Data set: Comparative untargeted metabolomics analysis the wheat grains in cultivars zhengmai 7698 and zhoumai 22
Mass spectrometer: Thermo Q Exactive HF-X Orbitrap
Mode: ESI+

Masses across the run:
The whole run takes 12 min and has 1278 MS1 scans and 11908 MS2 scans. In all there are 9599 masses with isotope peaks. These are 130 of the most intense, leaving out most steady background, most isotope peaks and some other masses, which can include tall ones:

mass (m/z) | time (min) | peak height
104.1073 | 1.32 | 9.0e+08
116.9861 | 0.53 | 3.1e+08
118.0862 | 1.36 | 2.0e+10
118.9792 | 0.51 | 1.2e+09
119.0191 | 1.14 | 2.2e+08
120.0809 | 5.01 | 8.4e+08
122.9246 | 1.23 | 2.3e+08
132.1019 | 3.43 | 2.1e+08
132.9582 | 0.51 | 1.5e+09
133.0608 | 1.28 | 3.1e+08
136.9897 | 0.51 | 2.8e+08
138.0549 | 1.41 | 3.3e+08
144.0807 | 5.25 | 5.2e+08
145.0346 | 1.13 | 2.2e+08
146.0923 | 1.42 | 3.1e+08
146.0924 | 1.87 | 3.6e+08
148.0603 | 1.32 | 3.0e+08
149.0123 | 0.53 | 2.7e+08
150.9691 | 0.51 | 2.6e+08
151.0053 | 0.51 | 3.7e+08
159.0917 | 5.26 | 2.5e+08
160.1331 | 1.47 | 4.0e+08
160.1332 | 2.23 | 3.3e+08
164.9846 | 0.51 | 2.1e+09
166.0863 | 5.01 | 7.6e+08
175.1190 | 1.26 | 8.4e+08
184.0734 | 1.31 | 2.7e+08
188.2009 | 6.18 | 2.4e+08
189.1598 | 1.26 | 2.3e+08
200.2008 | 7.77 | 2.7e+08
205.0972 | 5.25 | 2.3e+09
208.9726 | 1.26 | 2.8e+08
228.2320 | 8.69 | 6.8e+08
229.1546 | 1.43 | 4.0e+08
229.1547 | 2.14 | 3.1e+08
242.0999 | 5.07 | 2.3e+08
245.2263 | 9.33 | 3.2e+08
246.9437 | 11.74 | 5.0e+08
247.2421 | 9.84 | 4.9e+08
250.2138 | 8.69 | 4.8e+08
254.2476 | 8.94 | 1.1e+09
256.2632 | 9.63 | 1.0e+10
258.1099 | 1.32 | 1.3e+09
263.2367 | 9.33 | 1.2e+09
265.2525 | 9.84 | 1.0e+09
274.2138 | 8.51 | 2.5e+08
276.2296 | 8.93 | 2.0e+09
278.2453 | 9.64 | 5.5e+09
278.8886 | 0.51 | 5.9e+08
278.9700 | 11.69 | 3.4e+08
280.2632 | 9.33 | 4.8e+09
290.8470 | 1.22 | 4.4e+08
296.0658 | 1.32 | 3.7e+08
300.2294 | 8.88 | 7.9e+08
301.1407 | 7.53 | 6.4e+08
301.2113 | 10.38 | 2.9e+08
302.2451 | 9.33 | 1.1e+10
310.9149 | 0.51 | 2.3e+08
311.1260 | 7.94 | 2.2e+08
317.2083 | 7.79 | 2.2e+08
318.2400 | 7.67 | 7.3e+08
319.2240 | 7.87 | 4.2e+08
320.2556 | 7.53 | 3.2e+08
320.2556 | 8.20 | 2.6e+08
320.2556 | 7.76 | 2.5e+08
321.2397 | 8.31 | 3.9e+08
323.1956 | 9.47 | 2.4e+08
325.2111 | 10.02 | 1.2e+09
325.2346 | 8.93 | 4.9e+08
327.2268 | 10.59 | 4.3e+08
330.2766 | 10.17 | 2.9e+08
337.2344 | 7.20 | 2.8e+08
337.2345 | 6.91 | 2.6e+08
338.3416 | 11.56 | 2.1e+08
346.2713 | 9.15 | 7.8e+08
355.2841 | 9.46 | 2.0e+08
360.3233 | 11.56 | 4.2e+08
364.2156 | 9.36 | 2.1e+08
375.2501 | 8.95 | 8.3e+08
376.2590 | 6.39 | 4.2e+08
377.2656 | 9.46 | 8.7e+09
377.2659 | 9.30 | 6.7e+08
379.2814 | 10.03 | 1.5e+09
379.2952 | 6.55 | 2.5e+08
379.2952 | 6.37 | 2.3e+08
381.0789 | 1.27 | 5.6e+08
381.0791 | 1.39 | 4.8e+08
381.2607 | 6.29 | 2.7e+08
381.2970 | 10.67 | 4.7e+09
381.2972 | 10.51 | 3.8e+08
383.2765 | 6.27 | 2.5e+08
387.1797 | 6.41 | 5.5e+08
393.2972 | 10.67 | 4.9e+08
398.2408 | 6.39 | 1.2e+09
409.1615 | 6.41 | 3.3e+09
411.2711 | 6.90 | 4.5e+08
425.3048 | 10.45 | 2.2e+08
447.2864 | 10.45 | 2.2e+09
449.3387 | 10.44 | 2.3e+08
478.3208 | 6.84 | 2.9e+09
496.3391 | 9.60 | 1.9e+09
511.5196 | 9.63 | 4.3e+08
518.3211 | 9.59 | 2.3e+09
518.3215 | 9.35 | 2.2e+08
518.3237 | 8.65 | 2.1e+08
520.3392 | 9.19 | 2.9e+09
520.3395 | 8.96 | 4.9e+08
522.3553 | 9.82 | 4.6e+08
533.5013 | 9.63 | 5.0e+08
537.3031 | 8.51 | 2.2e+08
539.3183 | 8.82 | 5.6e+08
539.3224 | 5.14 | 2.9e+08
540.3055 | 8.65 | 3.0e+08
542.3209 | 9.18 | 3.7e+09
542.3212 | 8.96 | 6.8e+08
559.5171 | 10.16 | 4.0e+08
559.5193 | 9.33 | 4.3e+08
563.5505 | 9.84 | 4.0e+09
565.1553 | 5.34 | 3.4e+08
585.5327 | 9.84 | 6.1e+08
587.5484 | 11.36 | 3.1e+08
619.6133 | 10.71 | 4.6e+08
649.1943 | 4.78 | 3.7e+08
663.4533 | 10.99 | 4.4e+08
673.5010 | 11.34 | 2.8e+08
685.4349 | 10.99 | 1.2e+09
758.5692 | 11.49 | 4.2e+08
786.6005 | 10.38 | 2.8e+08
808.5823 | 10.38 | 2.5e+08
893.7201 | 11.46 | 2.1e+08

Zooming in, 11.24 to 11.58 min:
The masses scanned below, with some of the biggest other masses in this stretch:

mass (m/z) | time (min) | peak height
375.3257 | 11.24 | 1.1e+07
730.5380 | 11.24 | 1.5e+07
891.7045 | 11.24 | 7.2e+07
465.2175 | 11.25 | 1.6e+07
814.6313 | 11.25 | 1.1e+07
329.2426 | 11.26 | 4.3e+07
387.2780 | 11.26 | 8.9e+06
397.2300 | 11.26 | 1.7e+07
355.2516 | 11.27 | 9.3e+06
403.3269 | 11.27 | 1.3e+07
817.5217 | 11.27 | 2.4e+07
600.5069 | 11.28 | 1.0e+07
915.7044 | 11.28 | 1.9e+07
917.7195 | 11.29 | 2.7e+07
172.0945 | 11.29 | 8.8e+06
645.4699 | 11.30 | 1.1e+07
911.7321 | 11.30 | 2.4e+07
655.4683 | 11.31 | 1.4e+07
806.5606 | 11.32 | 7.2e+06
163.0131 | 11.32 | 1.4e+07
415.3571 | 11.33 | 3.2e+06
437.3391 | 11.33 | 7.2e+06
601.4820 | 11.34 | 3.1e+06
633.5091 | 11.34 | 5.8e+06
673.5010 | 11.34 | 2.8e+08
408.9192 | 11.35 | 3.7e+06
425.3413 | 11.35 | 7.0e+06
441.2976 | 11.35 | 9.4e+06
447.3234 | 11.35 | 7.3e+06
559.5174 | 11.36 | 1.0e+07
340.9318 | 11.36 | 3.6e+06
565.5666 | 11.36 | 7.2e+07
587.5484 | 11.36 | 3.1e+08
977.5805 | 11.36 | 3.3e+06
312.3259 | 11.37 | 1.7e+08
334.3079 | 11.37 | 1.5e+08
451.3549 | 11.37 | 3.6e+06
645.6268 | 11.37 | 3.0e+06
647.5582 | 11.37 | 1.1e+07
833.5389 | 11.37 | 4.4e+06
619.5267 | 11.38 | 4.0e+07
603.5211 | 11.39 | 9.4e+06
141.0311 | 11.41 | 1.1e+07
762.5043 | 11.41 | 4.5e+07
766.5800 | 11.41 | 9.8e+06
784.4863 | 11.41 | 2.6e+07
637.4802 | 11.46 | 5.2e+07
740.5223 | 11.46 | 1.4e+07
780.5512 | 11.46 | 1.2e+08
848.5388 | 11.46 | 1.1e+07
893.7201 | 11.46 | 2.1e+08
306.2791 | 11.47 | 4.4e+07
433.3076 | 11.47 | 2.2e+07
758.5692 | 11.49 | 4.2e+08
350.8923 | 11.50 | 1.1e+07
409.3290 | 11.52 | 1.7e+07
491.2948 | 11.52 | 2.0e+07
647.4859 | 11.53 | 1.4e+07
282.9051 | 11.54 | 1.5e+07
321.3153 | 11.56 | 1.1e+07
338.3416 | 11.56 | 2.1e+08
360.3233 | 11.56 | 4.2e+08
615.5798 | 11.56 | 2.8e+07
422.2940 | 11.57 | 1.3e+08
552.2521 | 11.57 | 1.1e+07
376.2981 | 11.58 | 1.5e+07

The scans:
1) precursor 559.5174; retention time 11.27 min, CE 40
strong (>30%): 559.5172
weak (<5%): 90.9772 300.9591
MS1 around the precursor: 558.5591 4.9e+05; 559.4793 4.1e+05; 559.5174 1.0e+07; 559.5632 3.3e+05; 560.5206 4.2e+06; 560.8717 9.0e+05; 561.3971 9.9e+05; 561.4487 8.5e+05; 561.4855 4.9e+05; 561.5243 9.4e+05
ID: Likely inorganic or metal-containing ion. This scan alone may not settle the call.

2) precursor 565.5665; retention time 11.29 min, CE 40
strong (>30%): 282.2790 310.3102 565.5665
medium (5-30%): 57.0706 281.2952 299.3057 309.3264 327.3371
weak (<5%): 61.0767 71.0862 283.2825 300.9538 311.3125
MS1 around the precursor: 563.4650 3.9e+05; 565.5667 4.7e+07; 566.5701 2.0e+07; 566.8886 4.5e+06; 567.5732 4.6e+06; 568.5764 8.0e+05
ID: Ion C36H73N2O2+, likely [M+H]+ of C36H72N2O2; structure open.
Chance of each structure for C36H72N2O2 [M+H]+:
0.55 N-[2-(hexadecanoylamino)ethyl]octadecanamide, CCCCCCCCCCCCCCCCCC(=O)NCCNC(=O)CCCCCCCCCCCCCCC
0.45 none of these
Assigned peaks:
57.0706 C4H9+
281.2952 C18H37N2+
282.2790 C18H36NO+
299.3057 C18H39N2O+
309.3264 C20H41N2+
327.3371 C20H43N2O+
565.5665 precursor

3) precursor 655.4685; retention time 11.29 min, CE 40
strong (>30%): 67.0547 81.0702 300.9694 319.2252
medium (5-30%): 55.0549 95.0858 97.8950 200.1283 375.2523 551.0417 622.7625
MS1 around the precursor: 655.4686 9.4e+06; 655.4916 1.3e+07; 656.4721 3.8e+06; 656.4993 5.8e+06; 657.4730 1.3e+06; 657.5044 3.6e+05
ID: Ion formula probably C39H68KO5+. This ion alone may not settle the call. The spectrum may be mixed.

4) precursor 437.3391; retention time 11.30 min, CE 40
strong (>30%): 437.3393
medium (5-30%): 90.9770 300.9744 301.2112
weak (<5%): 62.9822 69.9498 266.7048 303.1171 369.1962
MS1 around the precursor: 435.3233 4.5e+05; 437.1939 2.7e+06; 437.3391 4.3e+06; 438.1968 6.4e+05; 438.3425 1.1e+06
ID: The ion is C28H46NaO2+. This ion alone may not settle the call.

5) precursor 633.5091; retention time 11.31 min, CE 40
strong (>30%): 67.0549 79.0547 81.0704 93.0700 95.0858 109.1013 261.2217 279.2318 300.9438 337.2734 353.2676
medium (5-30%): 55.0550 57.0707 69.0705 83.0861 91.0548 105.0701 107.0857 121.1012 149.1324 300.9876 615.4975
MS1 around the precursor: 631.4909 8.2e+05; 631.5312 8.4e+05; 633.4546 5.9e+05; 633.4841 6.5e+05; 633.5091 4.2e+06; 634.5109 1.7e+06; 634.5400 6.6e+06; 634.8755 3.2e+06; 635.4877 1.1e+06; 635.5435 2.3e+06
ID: Ion formula probably C39H69O6+.
Assigned peaks:
55.0550 C4H7+
57.0707 C4H9+
67.0549 C5H7+
69.0705 C5H9+
79.0547 C6H7+
81.0704 C6H9+
83.0861 C6H11+
91.0548 C7H7+
93.0700 C7H9+
95.0858 C7H11+
105.0701 C8H9+
107.0857 C8H11+
109.1013 C8H13+
121.1012 C9H13+
149.1324 C11H17+
261.2217 C18H29O+
279.2318 C18H31O2+

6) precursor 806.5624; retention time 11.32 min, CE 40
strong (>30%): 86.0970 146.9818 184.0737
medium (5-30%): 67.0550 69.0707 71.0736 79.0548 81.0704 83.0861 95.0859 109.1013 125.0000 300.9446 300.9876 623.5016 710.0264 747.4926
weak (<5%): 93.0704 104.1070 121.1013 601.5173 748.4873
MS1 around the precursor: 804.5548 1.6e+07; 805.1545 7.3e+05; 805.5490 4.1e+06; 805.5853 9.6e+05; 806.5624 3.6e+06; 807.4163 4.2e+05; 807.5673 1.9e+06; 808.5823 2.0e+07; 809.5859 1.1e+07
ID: Neutral losses: C3H9N to 747.4926. Small ions: 109.1013 C8H13+, 95.0859 C7H11+, 86.0970 C5H12N+, 83.0861 C6H11+, 81.0704 C6H9+, 79.0548 C6H7+, 69.0707 C5H9+, 67.0550 C5H7+.

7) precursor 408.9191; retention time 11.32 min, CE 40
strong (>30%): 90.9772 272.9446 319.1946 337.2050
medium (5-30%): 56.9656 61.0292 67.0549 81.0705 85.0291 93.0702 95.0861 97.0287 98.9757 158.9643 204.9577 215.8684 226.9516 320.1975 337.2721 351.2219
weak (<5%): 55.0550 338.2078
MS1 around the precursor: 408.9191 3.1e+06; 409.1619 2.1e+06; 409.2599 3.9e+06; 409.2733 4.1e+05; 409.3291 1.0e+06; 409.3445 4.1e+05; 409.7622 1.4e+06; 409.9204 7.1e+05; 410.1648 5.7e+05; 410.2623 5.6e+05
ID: Small ions: 97.0287 C5H5O2+, 95.0861 C7H11+, 93.0702 C7H9+, 85.0291 C4H5O2+, 81.0705 C6H9+, 67.0549 C5H7+. The spectrum may be mixed.

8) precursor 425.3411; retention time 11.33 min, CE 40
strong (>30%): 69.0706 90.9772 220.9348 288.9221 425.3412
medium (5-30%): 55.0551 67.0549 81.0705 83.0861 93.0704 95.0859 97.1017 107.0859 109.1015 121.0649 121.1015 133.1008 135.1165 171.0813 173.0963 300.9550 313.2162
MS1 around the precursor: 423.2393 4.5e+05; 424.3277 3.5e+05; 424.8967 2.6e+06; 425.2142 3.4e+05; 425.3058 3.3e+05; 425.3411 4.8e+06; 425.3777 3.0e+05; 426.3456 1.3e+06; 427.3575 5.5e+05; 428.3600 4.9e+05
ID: Ion formula probably C29H45O2+.

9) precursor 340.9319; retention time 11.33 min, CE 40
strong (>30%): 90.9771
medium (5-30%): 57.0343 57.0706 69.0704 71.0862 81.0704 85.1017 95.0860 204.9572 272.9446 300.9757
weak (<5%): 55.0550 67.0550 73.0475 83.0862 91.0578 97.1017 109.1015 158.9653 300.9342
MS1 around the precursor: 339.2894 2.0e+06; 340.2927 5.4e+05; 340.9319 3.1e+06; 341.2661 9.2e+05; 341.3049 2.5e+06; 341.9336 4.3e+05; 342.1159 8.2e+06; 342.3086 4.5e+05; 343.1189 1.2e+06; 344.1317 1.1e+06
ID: Small ions: 95.0860 C7H11+, 85.1017 C6H13+, 81.0704 C6H9+, 71.0862 C5H11+, 69.0704 C5H9+, 57.0706 C4H9+. The spectrum may be mixed.

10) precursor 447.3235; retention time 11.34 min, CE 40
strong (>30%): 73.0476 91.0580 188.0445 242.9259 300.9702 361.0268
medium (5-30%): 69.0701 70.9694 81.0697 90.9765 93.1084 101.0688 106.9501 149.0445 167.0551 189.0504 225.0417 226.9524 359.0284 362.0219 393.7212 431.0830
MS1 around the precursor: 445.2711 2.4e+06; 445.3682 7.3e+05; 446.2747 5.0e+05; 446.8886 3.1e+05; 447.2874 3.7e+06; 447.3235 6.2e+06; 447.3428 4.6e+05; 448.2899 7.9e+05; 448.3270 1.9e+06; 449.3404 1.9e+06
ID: Small ions: 81.0697 C6H9+, 69.0701 C5H9+.

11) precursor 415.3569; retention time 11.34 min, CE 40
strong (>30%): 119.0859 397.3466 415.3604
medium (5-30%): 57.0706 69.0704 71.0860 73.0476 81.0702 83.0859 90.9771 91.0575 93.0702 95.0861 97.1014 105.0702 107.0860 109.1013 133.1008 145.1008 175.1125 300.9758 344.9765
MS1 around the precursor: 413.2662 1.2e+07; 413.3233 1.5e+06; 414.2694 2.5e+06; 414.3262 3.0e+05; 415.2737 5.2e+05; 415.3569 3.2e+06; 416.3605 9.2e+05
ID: Ion C28H47O2+, likely [M+H]+ of C28H46O2; structure open.
Chance of each structure for C28H46O2 [M+H]+:
0.04 CCC(CCCC1CCC2C3C(=O)C=C4CC(O)CCC4(C)C3CCC12C)C(C)C
0.04 CC(CCCC(C)(C)C)C1CCC2C3C(=O)C=C4CC(O)CCC4(C)C3CCC12C
0.03 5a-Campestan-3,6-dion, CC(C)C(C)CCC(C)C1CCC2C3CC(=O)C4CC(=O)CCC4(C)C3CCC12C
0.03 C=C1C(=CC=C2CCCC3(C)C2CCC3C(C)CCC(C)C(C)C)CC(O)CC1O
0.86 none of these
Assigned peaks:
57.0706 C4H9+
69.0704 C5H9+
71.0860 C5H11+
81.0702 C6H9+
83.0859 C6H11+
93.0702 C7H9+
95.0861 C7H11+
97.1014 C7H13+
105.0702 C8H9+
107.0860 C8H11+
109.1013 C8H13+
119.0859 C9H11+
133.1008 C10H13+
145.1008 C11H13+
175.1125 C12H15O+
397.3466 C28H45O+ loss of H2O
415.3604 precursor

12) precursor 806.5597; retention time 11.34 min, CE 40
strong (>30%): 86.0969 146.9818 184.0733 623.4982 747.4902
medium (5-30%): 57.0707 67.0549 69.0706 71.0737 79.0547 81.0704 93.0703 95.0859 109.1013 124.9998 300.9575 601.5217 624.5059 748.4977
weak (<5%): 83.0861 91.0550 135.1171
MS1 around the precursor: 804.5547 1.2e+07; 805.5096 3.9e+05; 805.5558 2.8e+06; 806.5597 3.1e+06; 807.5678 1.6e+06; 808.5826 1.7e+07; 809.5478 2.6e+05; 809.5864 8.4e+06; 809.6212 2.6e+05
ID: Neutral losses: C3H9N to 747.4902. Small ions: 109.1013 C8H13+, 95.0859 C7H11+, 93.0703 C7H9+, 86.0969 C5H12N+, 81.0704 C6H9+, 79.0547 C6H7+, 69.0706 C5H9+, 67.0549 C5H7+.

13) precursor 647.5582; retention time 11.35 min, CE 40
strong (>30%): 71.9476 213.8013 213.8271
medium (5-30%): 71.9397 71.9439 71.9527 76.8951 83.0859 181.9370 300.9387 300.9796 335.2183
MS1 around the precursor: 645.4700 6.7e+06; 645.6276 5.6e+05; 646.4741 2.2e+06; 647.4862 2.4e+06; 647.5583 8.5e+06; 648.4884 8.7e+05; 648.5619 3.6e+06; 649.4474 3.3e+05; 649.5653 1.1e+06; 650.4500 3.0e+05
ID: Likely inorganic or metal-containing ion.

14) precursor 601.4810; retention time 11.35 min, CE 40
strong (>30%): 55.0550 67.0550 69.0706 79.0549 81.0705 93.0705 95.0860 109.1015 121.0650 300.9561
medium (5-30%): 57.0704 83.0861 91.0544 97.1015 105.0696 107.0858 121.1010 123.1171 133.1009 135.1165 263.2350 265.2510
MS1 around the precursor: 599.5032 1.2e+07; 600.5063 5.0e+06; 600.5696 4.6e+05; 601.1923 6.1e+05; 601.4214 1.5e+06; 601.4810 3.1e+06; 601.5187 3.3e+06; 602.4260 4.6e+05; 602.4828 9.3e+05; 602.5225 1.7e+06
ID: Ion formula probably C36H66NaO5+. The spectrum may be mixed.
Assigned peaks:
55.0550 C4H7+
57.0704 C4H9+
67.0550 C5H7+
69.0706 C5H9+
79.0549 C6H7+
81.0705 C6H9+
83.0861 C6H11+
91.0544 C7H7+
93.0705 C7H9+
95.0860 C7H11+
97.1015 C7H13+
105.0696 C8H9+
107.0858 C8H11+
109.1015 C8H13+
121.0650 C8H9O+
121.1010 C9H13+
123.1171 C9H15+
133.1009 C10H13+
135.1165 C10H15+
263.2350 C16H32NaO+
265.2510 C16H34NaO+

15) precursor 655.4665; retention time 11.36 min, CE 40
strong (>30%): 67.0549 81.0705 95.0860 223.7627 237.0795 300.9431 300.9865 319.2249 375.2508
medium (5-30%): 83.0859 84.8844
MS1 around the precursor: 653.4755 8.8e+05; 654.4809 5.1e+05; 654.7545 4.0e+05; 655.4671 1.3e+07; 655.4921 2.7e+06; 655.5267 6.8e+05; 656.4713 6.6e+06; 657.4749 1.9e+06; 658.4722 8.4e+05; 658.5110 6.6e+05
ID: Small ions: 95.0860 C7H11+, 83.0859 C6H11+, 81.0705 C6H9+, 67.0549 C5H7+.

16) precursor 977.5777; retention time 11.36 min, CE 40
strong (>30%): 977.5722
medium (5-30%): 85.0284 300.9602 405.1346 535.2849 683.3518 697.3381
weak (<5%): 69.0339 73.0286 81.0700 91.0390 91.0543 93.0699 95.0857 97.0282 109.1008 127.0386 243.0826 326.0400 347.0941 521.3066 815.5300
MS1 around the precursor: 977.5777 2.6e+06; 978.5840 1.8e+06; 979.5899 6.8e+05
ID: Small ions: 95.0857 C7H11+, 93.0699 C7H9+, 91.0543 C7H7+, 91.0390 C3H7O3+, 85.0284 C4H5O2+, 81.0700 C6H9+, 73.0286 C3H5O2+, 69.0339 C4H5O+. Commonly read as 91.0543 (benzyl or tropylium), though other structures fit.

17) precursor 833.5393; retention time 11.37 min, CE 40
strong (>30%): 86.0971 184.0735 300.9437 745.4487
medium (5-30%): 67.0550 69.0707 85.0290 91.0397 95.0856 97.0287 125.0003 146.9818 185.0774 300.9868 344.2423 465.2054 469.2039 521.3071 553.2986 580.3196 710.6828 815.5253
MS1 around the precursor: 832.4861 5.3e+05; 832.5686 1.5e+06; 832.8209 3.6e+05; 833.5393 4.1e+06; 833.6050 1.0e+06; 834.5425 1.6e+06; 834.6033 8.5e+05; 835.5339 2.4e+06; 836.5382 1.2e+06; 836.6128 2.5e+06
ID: Small ions: 97.0287 C5H5O2+, 95.0856 C7H11+, 91.0397 C3H7O3+, 86.0971 C5H12N+, 85.0290 C4H5O2+, 67.0550 C5H7+.

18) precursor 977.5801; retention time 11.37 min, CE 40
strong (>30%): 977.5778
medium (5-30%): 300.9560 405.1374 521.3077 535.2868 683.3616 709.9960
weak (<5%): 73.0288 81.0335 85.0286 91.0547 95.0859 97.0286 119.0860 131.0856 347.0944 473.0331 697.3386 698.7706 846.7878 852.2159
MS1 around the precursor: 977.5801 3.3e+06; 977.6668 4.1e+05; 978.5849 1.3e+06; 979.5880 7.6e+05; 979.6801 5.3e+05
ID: Small ions: 131.0856 C10H11+, 119.0860 C9H11+, 97.0286 C5H5O2+, 95.0859 C7H11+, 91.0547 C7H7+, 85.0286 C4H5O2+, 81.0335 C5H5O+, 73.0288 C3H5O2+. Commonly read as 91.0547 (benzyl or tropylium), though other structures fit.

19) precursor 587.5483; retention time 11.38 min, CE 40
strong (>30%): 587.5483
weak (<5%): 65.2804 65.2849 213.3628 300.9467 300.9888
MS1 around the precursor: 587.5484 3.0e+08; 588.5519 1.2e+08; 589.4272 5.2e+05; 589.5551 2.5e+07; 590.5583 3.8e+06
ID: Elutes with scan 2, and together they fit one molecule, C36H72N2O2, as [M+H]+ there and [M+Na]+ here. So this ion is probably C36H72N2NaO2+.

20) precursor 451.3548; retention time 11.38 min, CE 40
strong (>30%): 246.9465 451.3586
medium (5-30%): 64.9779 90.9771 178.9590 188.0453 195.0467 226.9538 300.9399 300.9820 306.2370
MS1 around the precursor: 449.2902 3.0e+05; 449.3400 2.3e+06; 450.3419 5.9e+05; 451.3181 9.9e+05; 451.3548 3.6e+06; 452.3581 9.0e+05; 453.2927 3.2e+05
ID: The ion is C29H48NaO2+. This ion alone may not settle the call.

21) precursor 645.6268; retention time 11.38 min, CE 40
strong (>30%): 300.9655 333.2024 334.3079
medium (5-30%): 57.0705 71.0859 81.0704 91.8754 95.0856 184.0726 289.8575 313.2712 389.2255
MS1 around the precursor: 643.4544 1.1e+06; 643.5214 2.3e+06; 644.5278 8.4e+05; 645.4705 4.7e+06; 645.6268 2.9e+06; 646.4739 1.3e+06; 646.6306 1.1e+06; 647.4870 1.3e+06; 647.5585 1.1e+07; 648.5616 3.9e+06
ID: [2M+Na]+ of C20H41NO; a weak lead is Icosanamide, CCCCCCCCCCCCCCCCCCCC(N)=O or something close to it. This ion alone may not settle the call. The spectrum may be mixed.
Assigned peaks:
57.0705 C4H9+
71.0859 C5H11+
81.0704 C6H9+
95.0856 C7H11+
334.3079 C20H41NNaO+

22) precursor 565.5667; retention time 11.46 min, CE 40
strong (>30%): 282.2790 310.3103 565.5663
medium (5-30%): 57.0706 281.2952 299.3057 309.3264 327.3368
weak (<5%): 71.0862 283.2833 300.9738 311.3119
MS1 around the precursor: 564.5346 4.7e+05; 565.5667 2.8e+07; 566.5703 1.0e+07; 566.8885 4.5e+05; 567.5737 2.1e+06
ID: Ion C36H73N2O2+, likely [M+H]+ of C36H72N2O2; structure open.
Chance of each structure for C36H72N2O2 [M+H]+:
0.55 N-[2-(hexadecanoylamino)ethyl]octadecanamide, CCCCCCCCCCCCCCCCCC(=O)NCCNC(=O)CCCCCCCCCCCCCCC
0.45 none of these
Assigned peaks:
57.0706 C4H9+
281.2952 C18H37N2+
282.2790 C18H36NO+
299.3057 C18H39N2O+
309.3264 C20H41N2+
310.3103 C20H40NO+
327.3368 C20H43N2O+
565.5663 precursor

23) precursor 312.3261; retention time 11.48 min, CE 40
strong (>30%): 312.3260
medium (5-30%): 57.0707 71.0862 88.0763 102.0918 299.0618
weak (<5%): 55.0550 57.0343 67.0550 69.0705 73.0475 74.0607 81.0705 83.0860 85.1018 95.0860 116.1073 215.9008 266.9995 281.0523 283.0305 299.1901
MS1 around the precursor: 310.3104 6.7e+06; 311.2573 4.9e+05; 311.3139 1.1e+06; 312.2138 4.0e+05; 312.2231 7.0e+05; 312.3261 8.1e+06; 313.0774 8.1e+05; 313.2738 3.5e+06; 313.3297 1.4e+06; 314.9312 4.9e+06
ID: Elutes with scan 21, and together they fit one molecule, C20H41NO, as [2M+Na]+ there and [M+H]+ here. From this scan alone: Small ions: 116.1073 C6H14NO+, 102.0918 C5H12NO+, 95.0860 C7H11+, 88.0763 C4H10NO+, 85.1018 C6H13+, 83.0860 C6H11+, 81.0705 C6H9+, 74.0607 C3H8NO+, 71.0862 C5H11+, 69.0705 C5H9+, 67.0550 C5H7+.

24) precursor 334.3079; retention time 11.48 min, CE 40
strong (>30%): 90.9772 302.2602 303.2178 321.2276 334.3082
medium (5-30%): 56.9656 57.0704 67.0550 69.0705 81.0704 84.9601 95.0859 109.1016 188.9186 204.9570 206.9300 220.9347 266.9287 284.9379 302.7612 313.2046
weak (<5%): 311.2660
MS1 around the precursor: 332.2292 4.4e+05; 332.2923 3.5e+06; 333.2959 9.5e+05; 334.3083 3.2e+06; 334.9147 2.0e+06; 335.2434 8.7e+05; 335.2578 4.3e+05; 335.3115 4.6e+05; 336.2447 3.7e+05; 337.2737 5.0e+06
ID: Appears at about the same time as scan 21, and the two masses fit one molecule, C20H41NO, as [2M+Na]+ there and [M+Na]+ here. So this ion is probably C20H41NNaO+.

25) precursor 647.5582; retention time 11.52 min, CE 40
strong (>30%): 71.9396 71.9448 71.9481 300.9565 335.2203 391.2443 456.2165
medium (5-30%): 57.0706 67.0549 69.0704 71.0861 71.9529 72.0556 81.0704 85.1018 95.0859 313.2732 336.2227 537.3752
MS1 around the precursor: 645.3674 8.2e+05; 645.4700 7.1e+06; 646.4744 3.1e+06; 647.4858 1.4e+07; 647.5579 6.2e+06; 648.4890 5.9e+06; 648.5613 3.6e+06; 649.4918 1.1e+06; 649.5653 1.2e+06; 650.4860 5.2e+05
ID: Small ions: 95.0859 C7H11+, 85.1018 C6H13+, 81.0704 C6H9+, 72.0556 C2H6N3+, 71.0861 C5H11+, 69.0704 C5H9+, 67.0549 C5H7+, 57.0706 C4H9+. The spectrum may be mixed.

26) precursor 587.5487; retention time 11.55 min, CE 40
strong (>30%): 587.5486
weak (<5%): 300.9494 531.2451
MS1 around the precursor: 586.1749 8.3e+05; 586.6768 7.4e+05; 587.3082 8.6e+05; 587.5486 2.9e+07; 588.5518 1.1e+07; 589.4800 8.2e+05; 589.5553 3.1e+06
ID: This mass peaks at the same time as that of scan 2, and together they fit one molecule, C36H72N2O2, as [M+H]+ there and [M+Na]+ here. So this ion is probably C36H72N2NaO2+.

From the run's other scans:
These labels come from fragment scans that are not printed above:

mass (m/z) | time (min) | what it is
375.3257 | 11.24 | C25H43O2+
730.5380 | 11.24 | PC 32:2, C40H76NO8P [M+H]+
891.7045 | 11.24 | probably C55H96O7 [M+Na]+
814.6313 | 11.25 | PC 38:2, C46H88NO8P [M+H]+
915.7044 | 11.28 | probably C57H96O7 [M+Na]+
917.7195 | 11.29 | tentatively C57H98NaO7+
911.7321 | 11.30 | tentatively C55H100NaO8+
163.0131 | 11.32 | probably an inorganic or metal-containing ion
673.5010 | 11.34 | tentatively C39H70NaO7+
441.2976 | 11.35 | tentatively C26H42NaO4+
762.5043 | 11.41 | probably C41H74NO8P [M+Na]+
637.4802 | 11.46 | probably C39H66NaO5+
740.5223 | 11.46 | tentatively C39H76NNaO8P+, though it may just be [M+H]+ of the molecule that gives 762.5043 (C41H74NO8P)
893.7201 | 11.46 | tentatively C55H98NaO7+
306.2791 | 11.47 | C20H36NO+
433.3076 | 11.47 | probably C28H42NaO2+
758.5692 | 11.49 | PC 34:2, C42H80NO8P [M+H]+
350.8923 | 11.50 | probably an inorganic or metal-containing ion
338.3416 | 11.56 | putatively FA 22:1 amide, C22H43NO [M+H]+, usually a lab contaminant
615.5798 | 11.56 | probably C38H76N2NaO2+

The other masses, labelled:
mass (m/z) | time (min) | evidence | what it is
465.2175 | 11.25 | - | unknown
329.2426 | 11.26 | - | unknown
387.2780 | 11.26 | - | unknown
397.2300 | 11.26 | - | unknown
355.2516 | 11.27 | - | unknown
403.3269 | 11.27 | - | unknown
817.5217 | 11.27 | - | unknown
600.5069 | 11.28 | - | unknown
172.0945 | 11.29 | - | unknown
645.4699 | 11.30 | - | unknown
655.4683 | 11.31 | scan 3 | tentatively C39H68KO5+ (the spectrum may be mixed)
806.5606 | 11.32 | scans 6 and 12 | unknown
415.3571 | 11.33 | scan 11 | probably C28H46O2 [M+H]+
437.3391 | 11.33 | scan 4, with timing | probably [M+Na]+ of the molecule that gives 415.3571 (C28H46O2)
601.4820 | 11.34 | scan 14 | tentatively C36H66NaO5+ (the spectrum may be mixed)
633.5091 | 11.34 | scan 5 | tentatively C39H69O6+
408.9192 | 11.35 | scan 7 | unknown
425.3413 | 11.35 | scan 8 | tentatively C29H45O2+
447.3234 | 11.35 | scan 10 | unknown
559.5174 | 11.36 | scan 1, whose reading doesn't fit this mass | unknown
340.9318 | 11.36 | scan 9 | unknown
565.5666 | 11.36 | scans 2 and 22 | probably C36H72N2O2 [M+H]+
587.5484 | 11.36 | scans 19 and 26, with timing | probably [M+Na]+ of the molecule that gives 565.5666 (C36H72N2O2)
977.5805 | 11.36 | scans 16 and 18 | unknown
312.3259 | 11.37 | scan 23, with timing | probably [M+H]+ of the molecule that gives 645.6268 (tentatively Icosanamide or an isomer)
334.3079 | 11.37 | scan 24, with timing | probably [M+Na]+ of the molecule that gives 645.6268 (tentatively Icosanamide or an isomer)
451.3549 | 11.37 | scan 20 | probably C29H48NaO2+
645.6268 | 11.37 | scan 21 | tentatively Icosanamide or an isomer, C20H41NO [2M+Na]+ (the spectrum may be mixed)
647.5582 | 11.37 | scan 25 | unknown
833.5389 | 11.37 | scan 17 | unknown
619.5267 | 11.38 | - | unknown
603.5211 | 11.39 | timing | probably [M+K]+ of the molecule that gives 565.5666 (C36H72N2O2)
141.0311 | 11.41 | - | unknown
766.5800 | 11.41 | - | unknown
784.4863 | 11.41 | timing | probably [M+2Na-H]+ of the molecule that gives 762.5043 (C41H74NO8P)
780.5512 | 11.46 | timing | probably [M+Na]+ of the molecule that gives 758.5692 (PC 34:2)
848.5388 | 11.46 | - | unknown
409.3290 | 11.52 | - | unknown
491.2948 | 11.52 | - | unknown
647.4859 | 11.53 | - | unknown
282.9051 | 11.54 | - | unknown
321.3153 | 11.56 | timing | probably [M+H-NH3]+ of the molecule that gives 338.3416 (putatively FA 22:1 amide), usually a lab contaminant
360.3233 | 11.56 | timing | probably [M+Na]+ of the molecule that gives 338.3416 (putatively FA 22:1 amide), usually a lab contaminant
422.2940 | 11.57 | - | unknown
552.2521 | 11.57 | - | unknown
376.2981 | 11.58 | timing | probably [M+K]+ of the molecule that gives 338.3416 (putatively FA 22:1 amide), usually a lab contaminant

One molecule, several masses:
- At 11.33 min, 2 masses probably come from one molecule, C28H46O2: 415.3571 [M+H]+ and 437.3391 [M+Na]+.
- At 11.36 min, 3 masses probably come from one molecule, C36H72N2O2: 565.5666 [M+H]+, 587.5484 [M+Na]+ and 603.5211 [M+K]+.
- At 11.37 min, 3 masses probably come from one molecule, tentatively Icosanamide or an isomer (C20H41NO): 645.6268 [2M+Na]+, 312.3259 [M+H]+ and 334.3079 [M+Na]+.
- At 11.41 min, 2 masses probably come from one molecule, C41H74NO8P: 762.5043 [M+Na]+ and 784.4863 [M+2Na-H]+.
- At 11.49 min, 2 masses probably come from one molecule, PC 34:2 (C42H80NO8P): 758.5692 [M+H]+ and 780.5512 [M+Na]+.
- At 11.56 min, 4 masses probably come from one molecule, putatively FA 22:1 amide (C22H43NO), usually a lab contaminant: 338.3416 [M+H]+, 360.3233 [M+Na]+, 376.2981 [M+K]+ and 321.3153 [M+H-NH3]+.